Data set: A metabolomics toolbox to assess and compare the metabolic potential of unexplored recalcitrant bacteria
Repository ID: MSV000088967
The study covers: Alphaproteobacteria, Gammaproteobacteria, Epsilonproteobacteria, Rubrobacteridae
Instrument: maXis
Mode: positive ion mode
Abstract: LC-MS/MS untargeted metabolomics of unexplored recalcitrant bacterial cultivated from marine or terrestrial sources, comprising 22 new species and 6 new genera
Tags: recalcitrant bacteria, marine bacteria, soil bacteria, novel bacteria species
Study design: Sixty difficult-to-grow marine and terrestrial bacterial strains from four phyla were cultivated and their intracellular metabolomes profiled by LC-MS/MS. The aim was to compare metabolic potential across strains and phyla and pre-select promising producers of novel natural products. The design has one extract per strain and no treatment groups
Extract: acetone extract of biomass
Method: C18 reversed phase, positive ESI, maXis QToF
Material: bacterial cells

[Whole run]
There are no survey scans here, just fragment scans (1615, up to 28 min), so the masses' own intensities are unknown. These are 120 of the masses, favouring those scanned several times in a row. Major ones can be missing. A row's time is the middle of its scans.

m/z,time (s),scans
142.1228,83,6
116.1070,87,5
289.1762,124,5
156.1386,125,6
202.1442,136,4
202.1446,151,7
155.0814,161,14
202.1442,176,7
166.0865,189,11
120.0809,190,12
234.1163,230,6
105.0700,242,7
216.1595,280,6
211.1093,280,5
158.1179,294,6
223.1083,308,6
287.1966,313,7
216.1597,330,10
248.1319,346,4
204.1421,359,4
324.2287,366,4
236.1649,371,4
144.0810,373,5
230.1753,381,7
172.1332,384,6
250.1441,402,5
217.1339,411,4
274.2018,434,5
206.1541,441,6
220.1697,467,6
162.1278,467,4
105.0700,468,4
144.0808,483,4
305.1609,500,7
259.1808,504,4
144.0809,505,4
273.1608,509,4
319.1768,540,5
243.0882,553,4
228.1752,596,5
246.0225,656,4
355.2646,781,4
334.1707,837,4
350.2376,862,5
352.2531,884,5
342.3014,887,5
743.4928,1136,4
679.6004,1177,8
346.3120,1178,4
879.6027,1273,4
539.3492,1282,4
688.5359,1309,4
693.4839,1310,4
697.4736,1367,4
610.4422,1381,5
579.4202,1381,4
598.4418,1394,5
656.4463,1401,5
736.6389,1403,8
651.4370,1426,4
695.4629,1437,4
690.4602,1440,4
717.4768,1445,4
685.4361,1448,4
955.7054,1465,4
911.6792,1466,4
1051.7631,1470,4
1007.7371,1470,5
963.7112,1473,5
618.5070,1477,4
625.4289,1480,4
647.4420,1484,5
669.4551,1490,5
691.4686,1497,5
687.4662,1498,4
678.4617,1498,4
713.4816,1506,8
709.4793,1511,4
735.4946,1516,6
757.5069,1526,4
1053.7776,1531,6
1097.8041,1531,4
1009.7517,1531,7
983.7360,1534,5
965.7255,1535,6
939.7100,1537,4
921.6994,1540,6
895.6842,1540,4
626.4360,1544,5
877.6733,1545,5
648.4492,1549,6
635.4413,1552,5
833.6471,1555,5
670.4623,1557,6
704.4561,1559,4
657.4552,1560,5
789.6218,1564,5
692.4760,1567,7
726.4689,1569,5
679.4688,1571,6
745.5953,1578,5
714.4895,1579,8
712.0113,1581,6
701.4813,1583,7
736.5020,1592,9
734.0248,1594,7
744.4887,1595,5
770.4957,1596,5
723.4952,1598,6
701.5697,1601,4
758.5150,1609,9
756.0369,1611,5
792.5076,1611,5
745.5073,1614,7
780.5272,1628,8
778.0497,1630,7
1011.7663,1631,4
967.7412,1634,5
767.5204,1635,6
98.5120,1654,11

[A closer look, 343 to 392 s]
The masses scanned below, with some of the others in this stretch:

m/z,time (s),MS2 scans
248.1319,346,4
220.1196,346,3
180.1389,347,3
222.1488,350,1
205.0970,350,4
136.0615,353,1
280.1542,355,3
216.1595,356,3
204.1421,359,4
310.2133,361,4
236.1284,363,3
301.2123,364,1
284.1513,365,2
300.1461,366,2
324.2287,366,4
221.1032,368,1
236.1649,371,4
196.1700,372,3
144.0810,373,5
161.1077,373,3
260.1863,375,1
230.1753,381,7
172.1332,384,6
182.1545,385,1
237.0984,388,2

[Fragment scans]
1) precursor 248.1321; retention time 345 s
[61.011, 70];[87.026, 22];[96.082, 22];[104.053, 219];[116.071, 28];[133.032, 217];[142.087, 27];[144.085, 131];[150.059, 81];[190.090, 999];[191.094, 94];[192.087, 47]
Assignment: C11H22NO3S+; most likely C11H21NO3S as [M+H]+. No structure assigned. (p = 0.81). Likely class: Carboxylic acids and derivatives.
Peak formulas, by exact mass: 190.090 C8H16NO2S+ (C3H6O lost) | 150.059 C5H12NO2S+ (C6H10O lost) | 144.085 C7H14NS+ | 133.032 C5H9O2S+ | 104.053 C4H10NS+ | 61.011 C2H5S+

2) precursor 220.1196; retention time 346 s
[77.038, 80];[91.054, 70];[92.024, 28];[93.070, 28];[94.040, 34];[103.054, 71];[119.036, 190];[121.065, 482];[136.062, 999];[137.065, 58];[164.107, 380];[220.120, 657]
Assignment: C10H14N5O+; most likely C10H13N5O as [M+H]+. No structure assigned. (p = 0.98). Likely class: Imidazopyrimidines.
Peak formulas, by exact mass: 220.120 C10H14N5O+ precursor | 136.062 C5H6N5+ (C5H8O lost) | 119.036 C5H3N4+ | 91.054 C7H7+ | 77.038 C6H5+

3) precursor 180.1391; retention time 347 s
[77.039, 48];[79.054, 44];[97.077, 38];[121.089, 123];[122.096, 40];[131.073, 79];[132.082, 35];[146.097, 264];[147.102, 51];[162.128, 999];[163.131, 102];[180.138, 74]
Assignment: Ion formula C11H18NO+; adduct and structure open. (p = 1.00).
Peak formulas, by exact mass: 180.138 C11H18NO+ precursor | 162.128 C11H16N+ (H2O lost) | 146.097 C10H12N+ | 122.096 C8H12N+ (C3H6O lost) | 79.054 C6H7+ | 77.039 C6H5+

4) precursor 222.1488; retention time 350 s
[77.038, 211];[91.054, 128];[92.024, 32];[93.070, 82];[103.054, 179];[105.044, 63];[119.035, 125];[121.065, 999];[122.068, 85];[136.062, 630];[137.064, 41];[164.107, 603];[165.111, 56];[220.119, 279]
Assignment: Ion formula C13H20NO2+; adduct and structure open. (p = 1.00).
Peak formulas, by exact mass: 164.107 C10H14NO+ (C3H6O lost) | 121.065 C8H9O+ | 103.054 C8H7+ | 93.070 C7H9+ | 91.054 C7H7+ | 77.038 C6H5+

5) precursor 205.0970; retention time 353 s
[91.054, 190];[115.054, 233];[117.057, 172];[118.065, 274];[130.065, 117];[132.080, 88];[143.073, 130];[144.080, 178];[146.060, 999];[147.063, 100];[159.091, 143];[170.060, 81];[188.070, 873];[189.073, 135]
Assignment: Tryptophan, C11H12N2O2, [M+H]+, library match (level 2). SMILES [nH]1cc(CC(N)C(=O)O)c2ccccc12 Isomers are not excluded.
Peak formulas, by exact mass: 188.070 C11H10NO2+ (NH3 lost) | 170.060 C11H8NO+ (H2O + NH3 lost) | 159.091 C10H11N2+ tryptophan immonium | 146.060 C9H8NO+ (C2H5NO lost) | 144.080 C10H10N+ (CH3NO2 lost) | 132.080 C9H10N+ from *Cc1c[nH]c2ccccc12 | 130.065 C9H8N+ indolylmethyl (quinolinium) | 118.065 C8H8N+ from *c1c[nH]c2ccccc12 | 115.054 C9H7+ (C2H6N2O2 lost) | 91.054 C7H7+

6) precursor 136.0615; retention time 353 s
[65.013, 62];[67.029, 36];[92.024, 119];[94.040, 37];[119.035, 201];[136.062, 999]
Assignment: Adenine, C5H5N5, [M+H]+, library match (level 2). SMILES Nc1nc[nH]c2ncnc1-2.
Peak formulas, by exact mass: 136.062 C5H6N5+ precursor | 119.035 C5H3N4+ (NH3 lost) | 94.040 C4H4N3+ (CH2N2 lost) | 92.024 C4H2N3+ (CH4N2 lost) | 67.029 C3H3N2+ (C2H3N3 lost) | 65.013 C3HN2+ (C2H5N3 lost)

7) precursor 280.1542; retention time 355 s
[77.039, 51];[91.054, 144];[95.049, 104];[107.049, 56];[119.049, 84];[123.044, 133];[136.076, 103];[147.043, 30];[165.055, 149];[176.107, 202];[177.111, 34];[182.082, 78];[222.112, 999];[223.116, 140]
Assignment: Ion formula C15H22NO4+; adduct and structure open. (p = 0.98). Likely class: Carboxylic acids and derivatives.
Peak formulas, by exact mass: 222.112 C12H16NO3+ (C3H6O lost) | 182.082 C9H12NO3+ (C6H10O lost) | 176.107 C11H14NO+ | 165.055 C9H9O3+ | 136.076 C8H10NO+ | 123.044 C7H7O2+ | 119.049 C8H7O+ | 107.049 C7H7O+ | 95.049 C6H7O+ | 91.054 C7H7+ | 77.039 C6H5+

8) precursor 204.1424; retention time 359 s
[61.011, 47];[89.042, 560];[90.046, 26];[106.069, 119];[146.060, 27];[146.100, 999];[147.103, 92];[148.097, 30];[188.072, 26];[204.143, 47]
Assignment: C10H22NOS+; most likely C10H21NOS as [M+H]+. No structure assigned. (p = 0.99).
Peak formulas, by exact mass: 204.143 C10H22NOS+ precursor | 146.100 C7H16NS+ (C3H6O lost) | 106.069 C4H12NS+ (C6H10O lost) | 89.042 C4H9S+ | 61.011 C2H5S+
Possible structures for C10H21NOS [M+H]+ (probability): CSCCCNC(C)(C)CC(C)=O (in silico): 0.18 | not listed: 0.82

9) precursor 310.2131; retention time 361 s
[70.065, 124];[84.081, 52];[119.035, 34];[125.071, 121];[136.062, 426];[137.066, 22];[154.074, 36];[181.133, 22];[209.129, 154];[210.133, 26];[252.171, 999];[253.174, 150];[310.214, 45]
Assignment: Formula candidates: C16H28N3O3+ 0.76. Top candidate: [M+H]+ of C16H27N3O3. Assuming C16H28N3O3+: assigned ions: 252.171 C13H22N3O2+, 209.129 C11H17N2O2+, 125.071 C6H9N2O+, 84.081 C5H10N+, 70.065 C4H8N+. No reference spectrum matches.

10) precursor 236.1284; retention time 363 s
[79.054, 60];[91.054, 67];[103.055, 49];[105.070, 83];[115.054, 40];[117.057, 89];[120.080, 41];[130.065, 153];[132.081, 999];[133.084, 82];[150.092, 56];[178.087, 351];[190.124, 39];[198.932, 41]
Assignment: Tentatively 2-(3-oxobutylamino)-3-phenylpropanoic acid, CC(=O)CCNC(Cc1ccccc1)C(=O)O (C13H17NO3, [M+H]+). (p = 0.53). Likely class: Carboxylic acids and derivatives.
Peak formulas, by exact mass: 178.087 C10H12NO2+ (C3H6O lost) | 150.092 C9H12NO+ (C4H6O2 lost) | 132.081 C9H10N+ | 130.065 C9H8N+ | 120.080 C8H10N+ | 115.054 C9H7+ | 105.070 C8H9+ | 103.055 C8H7+ | 91.054 C7H7+ | 79.054 C6H7+
Possible structures for C13H17NO3 [M+H]+ (probability): 2-(3-oxobutylamino)-3-phenylpropanoic acid, CC(=O)CCNC(Cc1ccccc1)C(=O)O: 0.53 | not listed: 0.47

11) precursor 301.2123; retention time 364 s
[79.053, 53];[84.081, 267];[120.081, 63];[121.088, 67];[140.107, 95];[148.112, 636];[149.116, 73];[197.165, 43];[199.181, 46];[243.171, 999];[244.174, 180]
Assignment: Formula candidates: C15H29N2O4+ 0.69. Top candidate: [M+H]+ of C15H28N2O4. Assuming C15H29N2O4+: fragment formulas: 243.171 C12H23N2O3+, 199.181 C11H23N2O+, 197.165 C11H21N2O+, 148.112 C10H14N+, 140.107 C8H14NO+, 120.081 C8H10N+, 84.081 C5H10N+, 79.053 C6H7+. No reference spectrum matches.

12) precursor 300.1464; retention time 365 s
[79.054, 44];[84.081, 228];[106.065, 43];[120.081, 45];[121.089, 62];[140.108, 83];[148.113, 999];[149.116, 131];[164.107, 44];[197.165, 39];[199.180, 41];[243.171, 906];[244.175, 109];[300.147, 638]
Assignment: Low-mass fragments fit 148.113 C10H14N+, 140.108 C8H14NO+, 84.081 C5H10N+. Often a marker: 84.081 (lysine or pipecolate immonium); isomers are possible. Formula: undetermined. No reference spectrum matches.

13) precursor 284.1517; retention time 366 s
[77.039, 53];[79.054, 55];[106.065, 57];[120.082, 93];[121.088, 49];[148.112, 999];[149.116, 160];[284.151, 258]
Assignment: Low-mass fragments fit 148.112 C10H14N+, 120.082 C8H10N+, 79.054 C6H7+, 77.039 C6H5+. Formula candidates: C14H22NO5+ 0.14. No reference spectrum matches.

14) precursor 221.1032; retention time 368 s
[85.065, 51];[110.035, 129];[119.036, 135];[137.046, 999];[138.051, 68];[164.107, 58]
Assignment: C10H13N4O2+; most likely C10H12N4O2 as [M+H]+. No structure assigned. (p = 0.96). Likely class: Imidazopyrimidines.
Peak formulas, by exact mass: 137.046 C5H5N4O+ (C5H8O lost) | 119.036 C5H3N4+ | 110.035 C4H4N3O+ | 85.065 C5H9O+
Possible structures for C10H12N4O2 [M+H]+ (probability): 2-(6-oxo-1H-purin-9-yl)pentanal, CCCC(C=O)n1cnc2c(=O)[nH]cnc21: 0.28 | 9-[(E)-4-hydroxy-3-methylbut-2-enyl]-1H-purin-6-one, CC(=CCn1cnc2c(=O)[nH]cnc21)CO: 0.13 | 2-(6-oxo-1H-purin-7-yl)pentanal, CCCC(C=O)n1cnc2nc[nH]c(=O)c21: 0.09 | 9-(4-oxopentan-2-yl)-1H-purin-6-one, CC(=O)CC(C)n1cnc2c(=O)[nH]cnc21: 0.07 | 7-(4-oxopentan-2-yl)-1H-purin-6-one, CC(=O)CC(C)n1cnc2nc[nH]c(=O)c21: 0.05 | not listed: 0.38

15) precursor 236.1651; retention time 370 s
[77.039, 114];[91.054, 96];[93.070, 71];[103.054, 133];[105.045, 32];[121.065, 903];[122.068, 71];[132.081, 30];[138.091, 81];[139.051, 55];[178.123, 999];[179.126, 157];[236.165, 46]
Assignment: C14H22NO2+; most likely C14H21NO2 as [M+H]+. No structure assigned. (p = 0.99).
Peak formulas, by exact mass: 236.165 C14H22NO2+ precursor | 178.123 C11H16NO+ (C3H6O lost) | 138.091 C8H12NO+ (C6H10O lost) | 121.065 C8H9O+ | 103.054 C8H7+ | 93.070 C7H9+ | 91.054 C7H7+ | 77.039 C6H5+

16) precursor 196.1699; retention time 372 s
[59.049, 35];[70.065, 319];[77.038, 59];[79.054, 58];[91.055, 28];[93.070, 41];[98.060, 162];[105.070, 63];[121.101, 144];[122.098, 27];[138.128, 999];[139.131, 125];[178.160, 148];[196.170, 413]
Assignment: Ion formula C12H22NO+; adduct and structure open. (p = 1.00).
Peak formulas, by exact mass: 196.170 C12H22NO+ precursor | 178.160 C12H20N+ (H2O lost) | 138.128 C9H16N+ (C3H6O lost) | 121.101 C9H13+ (C3H9NO lost) | 105.070 C8H9+ | 98.060 C5H8NO+ (C7H14 lost) | 93.070 C7H9+ | 79.054 C6H7+ | 77.038 C6H5+ | 70.065 C4H8N+

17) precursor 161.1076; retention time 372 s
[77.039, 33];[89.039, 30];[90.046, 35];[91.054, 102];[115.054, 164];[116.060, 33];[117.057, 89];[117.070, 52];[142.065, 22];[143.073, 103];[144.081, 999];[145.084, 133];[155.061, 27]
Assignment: Likely Tryptamine, NCCc1c[nH]c2ccccc12 (C10H12N2, [M+H]+). (p = 0.82). Likely class: Indoles and derivatives.
Peak formulas, by exact mass: 144.081 C10H10N+ (NH3 lost) | 117.070 C9H9+ (CH4N2 lost) | 115.054 C9H7+ (CH6N2 lost) | 91.054 C7H7+ (C3H6N2 lost)
Possible structures for C10H12N2 [M+H]+ (probability): Tryptamine, NCCc1c[nH]c2ccccc12: 0.82 | not listed: 0.18

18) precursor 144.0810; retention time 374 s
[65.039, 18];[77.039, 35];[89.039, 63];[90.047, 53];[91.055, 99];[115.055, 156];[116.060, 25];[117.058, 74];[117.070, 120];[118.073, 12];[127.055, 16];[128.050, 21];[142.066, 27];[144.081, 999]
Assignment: Comes out with scan 17, and the two masses fit one molecule, C10H12N2, as [M+H]+ there and [M+H-NH3]+ here. The ion is then C10H10N+.
Peak formulas, by exact mass: 144.081 C10H10N+ precursor | 128.050 C9H6N+ (CH4 lost) | 127.055 C10H7+ (NH3 lost) | 117.070 C9H9+ (HCN lost) | 115.055 C9H7+ (CH3N lost) | 91.055 C7H7+ (C3H3N lost) | 89.039 C7H5+ (C3H5N lost) | 77.039 C6H5+ (C4H5N lost) | 65.039 C5H5+ (C5H5N lost)

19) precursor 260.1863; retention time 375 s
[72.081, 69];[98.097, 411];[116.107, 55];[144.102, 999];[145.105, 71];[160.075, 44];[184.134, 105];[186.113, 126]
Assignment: Best ion formula, uncertain: C13H26NO4+. (p = 0.86). Likely class: Carboxylic acids and derivatives.
Peak formulas, by exact mass: 186.113 C9H16NO3+ (C4H10O lost) | 184.134 C10H18NO2+ (C3H8O2 lost) | 144.102 C7H14NO2+ | 116.107 C6H14NO+ | 98.097 C6H12N+ | 72.081 C4H10N+

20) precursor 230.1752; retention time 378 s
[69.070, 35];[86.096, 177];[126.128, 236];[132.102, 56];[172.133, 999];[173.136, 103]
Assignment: C12H24NO3+; most likely C12H23NO3 as [M+H]+. No structure assigned. (p = 0.95). Likely class: Carboxylic acids and derivatives.
Peak formulas, by exact mass: 172.133 C9H18NO2+ (C3H6O lost) | 132.102 C6H14NO2+ (C6H10O lost) | 126.128 C8H16N+ | 86.096 C5H12N+
Possible structures for C12H23NO3 [M+H]+ (probability): 4-methyl-2-[(2-methyl-4-oxopentan-2-yl)amino]pentanoic acid, CC(=O)CC(C)(C)NC(CC(C)C)C(=O)O: 0.08 | CCC(C)C(NC(C)(C)CC(C)=O)C(=O)O (in silico): 0.05 | not listed: 0.87

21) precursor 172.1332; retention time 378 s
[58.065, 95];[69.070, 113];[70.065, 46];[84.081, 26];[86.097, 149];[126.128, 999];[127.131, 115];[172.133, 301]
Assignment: Ion formula C9H18NO2+; adduct and structure open. (p = 1.00). Likely class: Carboxylic acids and derivatives.
Peak formulas, by exact mass: 172.133 C9H18NO2+ precursor | 126.128 C8H16N+ (CH2O2 lost) | 86.097 C5H12N+ (C4H6O2 lost) | 70.065 C4H8N+ | 69.070 C5H9+ | 58.065 C3H8N+

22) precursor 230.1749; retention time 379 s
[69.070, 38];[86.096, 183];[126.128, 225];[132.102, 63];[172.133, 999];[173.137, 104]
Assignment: C12H24NO3+; most likely C12H23NO3 as [M+H]+. No structure assigned. (p = 0.95). Likely class: Carboxylic acids and derivatives.
Peak formulas, by exact mass: 172.133 C9H18NO2+ (C3H6O lost) | 132.102 C6H14NO2+ (C6H10O lost) | 126.128 C8H16N+ | 86.096 C5H12N+
Possible structures for C12H23NO3 [M+H]+ (probability): 4-methyl-2-[(2-methyl-4-oxopentan-2-yl)amino]pentanoic acid, CC(=O)CC(C)(C)NC(CC(C)C)C(=O)O: 0.08 | CCC(C)C(NC(C)(C)CC(C)=O)C(=O)O (in silico): 0.05 | not listed: 0.87

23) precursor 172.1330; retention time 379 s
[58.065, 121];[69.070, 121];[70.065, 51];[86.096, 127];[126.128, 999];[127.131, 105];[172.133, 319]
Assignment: Ion formula C9H18NO2+; adduct and structure open. (p = 1.00). Likely class: Carboxylic acids and derivatives.
Peak formulas, by exact mass: 172.133 C9H18NO2+ precursor | 126.128 C8H16N+ (CH2O2 lost) | 86.096 C5H12N+ (C4H6O2 lost) | 70.065 C4H8N+ | 69.070 C5H9+ | 58.065 C3H8N+

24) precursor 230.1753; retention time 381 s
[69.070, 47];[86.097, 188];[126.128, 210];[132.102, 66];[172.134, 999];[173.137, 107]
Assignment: C12H24NO3+; most likely C12H23NO3 as [M+H]+. No structure assigned. (p = 0.95). Likely class: Carboxylic acids and derivatives.
Peak formulas, by exact mass: 172.134 C9H18NO2+ (C3H6O lost) | 132.102 C6H14NO2+ (C6H10O lost) | 126.128 C8H16N+ | 86.097 C5H12N+ | 69.070 C5H9+
Possible structures for C12H23NO3 [M+H]+ (probability): 4-methyl-2-[(2-methyl-4-oxopentan-2-yl)amino]pentanoic acid, CC(=O)CC(C)(C)NC(CC(C)C)C(=O)O: 0.08 | CCC(C)C(NC(C)(C)CC(C)=O)C(=O)O (in silico): 0.05 | not listed: 0.87

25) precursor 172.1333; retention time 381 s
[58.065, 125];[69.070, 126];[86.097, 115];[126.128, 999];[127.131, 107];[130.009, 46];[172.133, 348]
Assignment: C9H18NO2+; most likely C9H17NO2 as [M+H]+. No structure assigned. (p = 0.94). Likely class: Carboxylic acids and derivatives.
Peak formulas, by exact mass: 172.133 C9H18NO2+ precursor | 126.128 C8H16N+ (CH2O2 lost) | 86.097 C5H12N+ (C4H6O2 lost) | 69.070 C5H9+ | 58.065 C3H8N+
Possible structures for C9H17NO2 [M+H]+ (probability): 2-(cyclopropylamino)-4-methylpentanoic acid, CC(C)CC(NC1CC1)C(=O)O: 0.07 | 4-methyl-2-(prop-2-enylamino)pentanoic acid, C=CCNC(CC(C)C)C(=O)O: 0.07 | 3-methyl-2-(prop-2-enylamino)pentanoic acid, C=CCNC(C(=O)O)C(C)CC: 0.06 | 2-(cyclopropylamino)-3-methylpentanoic acid, CCC(C)C(NC1CC1)C(=O)O: 0.05 | not listed: 0.75

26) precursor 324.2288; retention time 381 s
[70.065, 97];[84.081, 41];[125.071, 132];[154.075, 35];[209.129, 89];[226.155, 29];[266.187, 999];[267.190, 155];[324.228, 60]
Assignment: Best ion formula, uncertain: C17H30N3O3+. (p = 0.75).
Peak formulas, by exact mass: 324.228 C17H30N3O3+ precursor | 266.187 C14H24N3O2+ (C3H6O lost) | 209.129 C11H17N2O2+ | 125.071 C6H9N2O+ | 84.081 C5H10N+ | 70.065 C4H8N+

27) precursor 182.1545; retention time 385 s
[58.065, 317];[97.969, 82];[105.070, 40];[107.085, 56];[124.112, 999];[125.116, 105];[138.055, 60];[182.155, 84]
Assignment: C11H20NO+; most likely C11H19NO as [M+H]+. No structure assigned. (p = 0.90).
Peak formulas, by exact mass: 182.155 C11H20NO+ precursor | 124.112 C8H14N+ (C3H6O lost) | 107.085 C8H11+ (C3H9NO lost) | 105.070 C8H9+ | 58.065 C3H8N+

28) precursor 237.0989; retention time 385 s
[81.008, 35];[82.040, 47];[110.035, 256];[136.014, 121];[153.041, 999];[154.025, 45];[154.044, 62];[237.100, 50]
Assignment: C10H13N4O3+; most likely C10H12N4O3 as [M+H]+. No structure assigned. (p = 0.98). Likely class: Imidazopyrimidines.
Peak formulas, by exact mass: 237.100 C10H13N4O3+ precursor | 154.025 C5H4N3O3+ (C5H9N lost) | 153.041 C5H5N4O2+ (C5H8O lost) | 110.035 C4H4N3O+ | 82.040 C3H4N3+

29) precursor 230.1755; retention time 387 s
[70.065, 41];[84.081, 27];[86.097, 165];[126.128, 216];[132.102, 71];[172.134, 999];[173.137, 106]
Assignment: C12H24NO3+; most likely C12H23NO3 as [M+H]+. No structure assigned. (p = 0.95). Likely class: Carboxylic acids and derivatives.
Peak formulas, by exact mass: 172.134 C9H18NO2+ (C3H6O lost) | 132.102 C6H14NO2+ (C6H10O lost) | 126.128 C8H16N+ | 86.097 C5H12N+ | 70.065 C4H8N+
Possible structures for C12H23NO3 [M+H]+ (probability): 4-methyl-2-[(2-methyl-4-oxopentan-2-yl)amino]pentanoic acid, CC(=O)CC(C)(C)NC(CC(C)C)C(=O)O: 0.08 | CCC(C)C(NC(C)(C)CC(C)=O)C(=O)O (in silico): 0.05 | not listed: 0.87

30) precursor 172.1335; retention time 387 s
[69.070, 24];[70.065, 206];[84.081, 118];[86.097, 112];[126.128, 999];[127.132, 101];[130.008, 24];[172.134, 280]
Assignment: C9H18NO2+; most likely C9H17NO2 as [M+H]+. No structure assigned. (p = 0.96).
Peak formulas, by exact mass: 172.134 C9H18NO2+ precursor | 126.128 C8H16N+ (CH2O2 lost) | 86.097 C5H12N+ (C4H6O2 lost) | 84.081 C5H10N+ (C4H8O2 lost) | 70.065 C4H8N+
Possible structures for C9H17NO2 [M+H]+ (probability): 2-(cyclopropylamino)-4-methylpentanoic acid, CC(C)CC(NC1CC1)C(=O)O: 0.07 | 4-methyl-2-(prop-2-enylamino)pentanoic acid, C=CCNC(CC(C)C)C(=O)O: 0.07 | 3-methyl-2-(prop-2-enylamino)pentanoic acid, C=CCNC(C(=O)O)C(C)CC: 0.06 | 2-(cyclopropylamino)-3-methylpentanoic acid, CCC(C)C(NC1CC1)C(=O)O: 0.05 | not listed: 0.75

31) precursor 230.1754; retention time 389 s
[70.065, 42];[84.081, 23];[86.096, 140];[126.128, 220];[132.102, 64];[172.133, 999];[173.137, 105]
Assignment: C12H24NO3+; most likely C12H23NO3 as [M+H]+. No structure assigned. (p = 0.95). Likely class: Carboxylic acids and derivatives.
Peak formulas, by exact mass: 172.133 C9H18NO2+ (C3H6O lost) | 132.102 C6H14NO2+ (C6H10O lost) | 126.128 C8H16N+ | 86.096 C5H12N+ | 70.065 C4H8N+
Possible structures for C12H23NO3 [M+H]+ (probability): 4-methyl-2-[(2-methyl-4-oxopentan-2-yl)amino]pentanoic acid, CC(=O)CC(C)(C)NC(CC(C)C)C(=O)O: 0.08 | CCC(C)C(NC(C)(C)CC(C)=O)C(=O)O (in silico): 0.05 | not listed: 0.87

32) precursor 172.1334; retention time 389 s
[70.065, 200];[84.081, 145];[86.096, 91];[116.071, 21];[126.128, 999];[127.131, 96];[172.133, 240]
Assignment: C9H18NO2+; most likely C9H17NO2 as [M+H]+. No structure assigned. (p = 0.96). Likely class: Carboxylic acids and derivatives.
Peak formulas, by exact mass: 172.133 C9H18NO2+ precursor | 126.128 C8H16N+ (CH2O2 lost) | 86.096 C5H12N+ (C4H6O2 lost) | 84.081 C5H10N+ (C4H8O2 lost) | 70.065 C4H8N+
Possible structures for C9H17NO2 [M+H]+ (probability): 2-(cyclopropylamino)-4-methylpentanoic acid, CC(C)CC(NC1CC1)C(=O)O: 0.07 | 4-methyl-2-(prop-2-enylamino)pentanoic acid, C=CCNC(CC(C)C)C(=O)O: 0.07 | 3-methyl-2-(prop-2-enylamino)pentanoic acid, C=CCNC(C(=O)O)C(C)CC: 0.06 | 2-(cyclopropylamino)-3-methylpentanoic acid, CCC(C)C(NC1CC1)C(=O)O: 0.05 | not listed: 0.75

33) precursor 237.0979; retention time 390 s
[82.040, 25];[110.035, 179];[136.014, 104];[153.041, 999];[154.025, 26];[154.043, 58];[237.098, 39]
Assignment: C10H13N4O3+; most likely C10H12N4O3 as [M+H]+. No structure assigned. (p = 0.98). Likely class: Imidazopyrimidines.
Peak formulas, by exact mass: 237.098 C10H13N4O3+ precursor | 153.041 C5H5N4O2+ (C5H8O lost) | 110.035 C4H4N3O+

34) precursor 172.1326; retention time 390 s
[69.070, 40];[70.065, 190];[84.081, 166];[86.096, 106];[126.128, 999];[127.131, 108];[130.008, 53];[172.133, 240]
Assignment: C9H18NO2+; most likely C9H17NO2 as [M+H]+. No structure assigned. (p = 0.96). Likely class: Carboxylic acids and derivatives.
Peak formulas, by exact mass: 172.133 C9H18NO2+ precursor | 126.128 C8H16N+ (CH2O2 lost) | 86.096 C5H12N+ (C4H6O2 lost) | 84.081 C5H10N+ (C4H8O2 lost) | 70.065 C4H8N+ | 69.070 C5H9+
Possible structures for C9H17NO2 [M+H]+ (probability): 2-(cyclopropylamino)-4-methylpentanoic acid, CC(C)CC(NC1CC1)C(=O)O: 0.07 | 4-methyl-2-(prop-2-enylamino)pentanoic acid, C=CCNC(CC(C)C)C(=O)O: 0.07 | 3-methyl-2-(prop-2-enylamino)pentanoic acid, C=CCNC(C(=O)O)C(C)CC: 0.06 | 2-(cyclopropylamino)-3-methylpentanoic acid, CCC(C)C(NC1CC1)C(=O)O: 0.05 | not listed: 0.75

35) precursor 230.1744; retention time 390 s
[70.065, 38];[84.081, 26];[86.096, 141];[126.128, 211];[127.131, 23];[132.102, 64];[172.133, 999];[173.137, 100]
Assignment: C12H24NO3+; most likely C12H23NO3 as [M+H]+. No structure assigned. (p = 0.95). Likely class: Carboxylic acids and derivatives.
Peak formulas, by exact mass: 172.133 C9H18NO2+ (C3H6O lost) | 132.102 C6H14NO2+ (C6H10O lost) | 126.128 C8H16N+ | 86.096 C5H12N+
Possible structures for C12H23NO3 [M+H]+ (probability): 4-methyl-2-[(2-methyl-4-oxopentan-2-yl)amino]pentanoic acid, CC(=O)CC(C)(C)NC(CC(C)C)C(=O)O: 0.08 | CCC(C)C(NC(C)(C)CC(C)=O)C(=O)O (in silico): 0.05 | not listed: 0.87

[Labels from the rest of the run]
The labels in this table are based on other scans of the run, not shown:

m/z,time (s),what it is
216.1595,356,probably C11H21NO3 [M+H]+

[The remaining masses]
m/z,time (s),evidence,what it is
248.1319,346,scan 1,probably C11H21NO3S [M+H]+
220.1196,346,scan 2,probably C10H13N5O [M+H]+
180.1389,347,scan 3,C11H18NO+
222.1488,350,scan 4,C13H20NO2+
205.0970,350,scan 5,"putatively Tryptophan, C11H12N2O2 [M+H]+"
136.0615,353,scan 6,"putatively Adenine, C5H5N5 [M+H]+"
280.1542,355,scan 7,C15H22NO4+
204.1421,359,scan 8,probably C10H21NOS [M+H]+
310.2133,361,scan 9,unlabelled
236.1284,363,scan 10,"tentatively 2-(3-oxobutylamino)-3-phenylpropanoic acid, C13H17NO3 [M+H]+"
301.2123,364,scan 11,unlabelled
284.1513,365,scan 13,unlabelled
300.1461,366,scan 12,unlabelled
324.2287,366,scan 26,tentatively C17H30N3O3+
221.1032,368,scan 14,probably C10H12N4O2 [M+H]+
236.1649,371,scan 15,probably C14H21NO2 [M+H]+
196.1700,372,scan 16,C12H22NO+
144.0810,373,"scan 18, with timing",probably [M+H-NH3]+ of the molecule that gives 161.1077 (likely Tryptamine)
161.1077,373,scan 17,"likely Tryptamine, C10H12N2 [M+H]+"
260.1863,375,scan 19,tentatively C13H26NO4+
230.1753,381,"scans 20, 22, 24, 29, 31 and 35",probably C12H23NO3 [M+H]+
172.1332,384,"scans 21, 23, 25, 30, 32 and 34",probably C9H17NO2 [M+H]+
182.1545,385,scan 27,probably C11H19NO [M+H]+
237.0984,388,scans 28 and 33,probably C10H12N4O3 [M+H]+

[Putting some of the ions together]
- At 373 s, 2 masses probably come from one molecule, likely Tryptamine (C10H12N2): 161.1077 [M+H]+ and 144.0810 [M+H-NH3]+.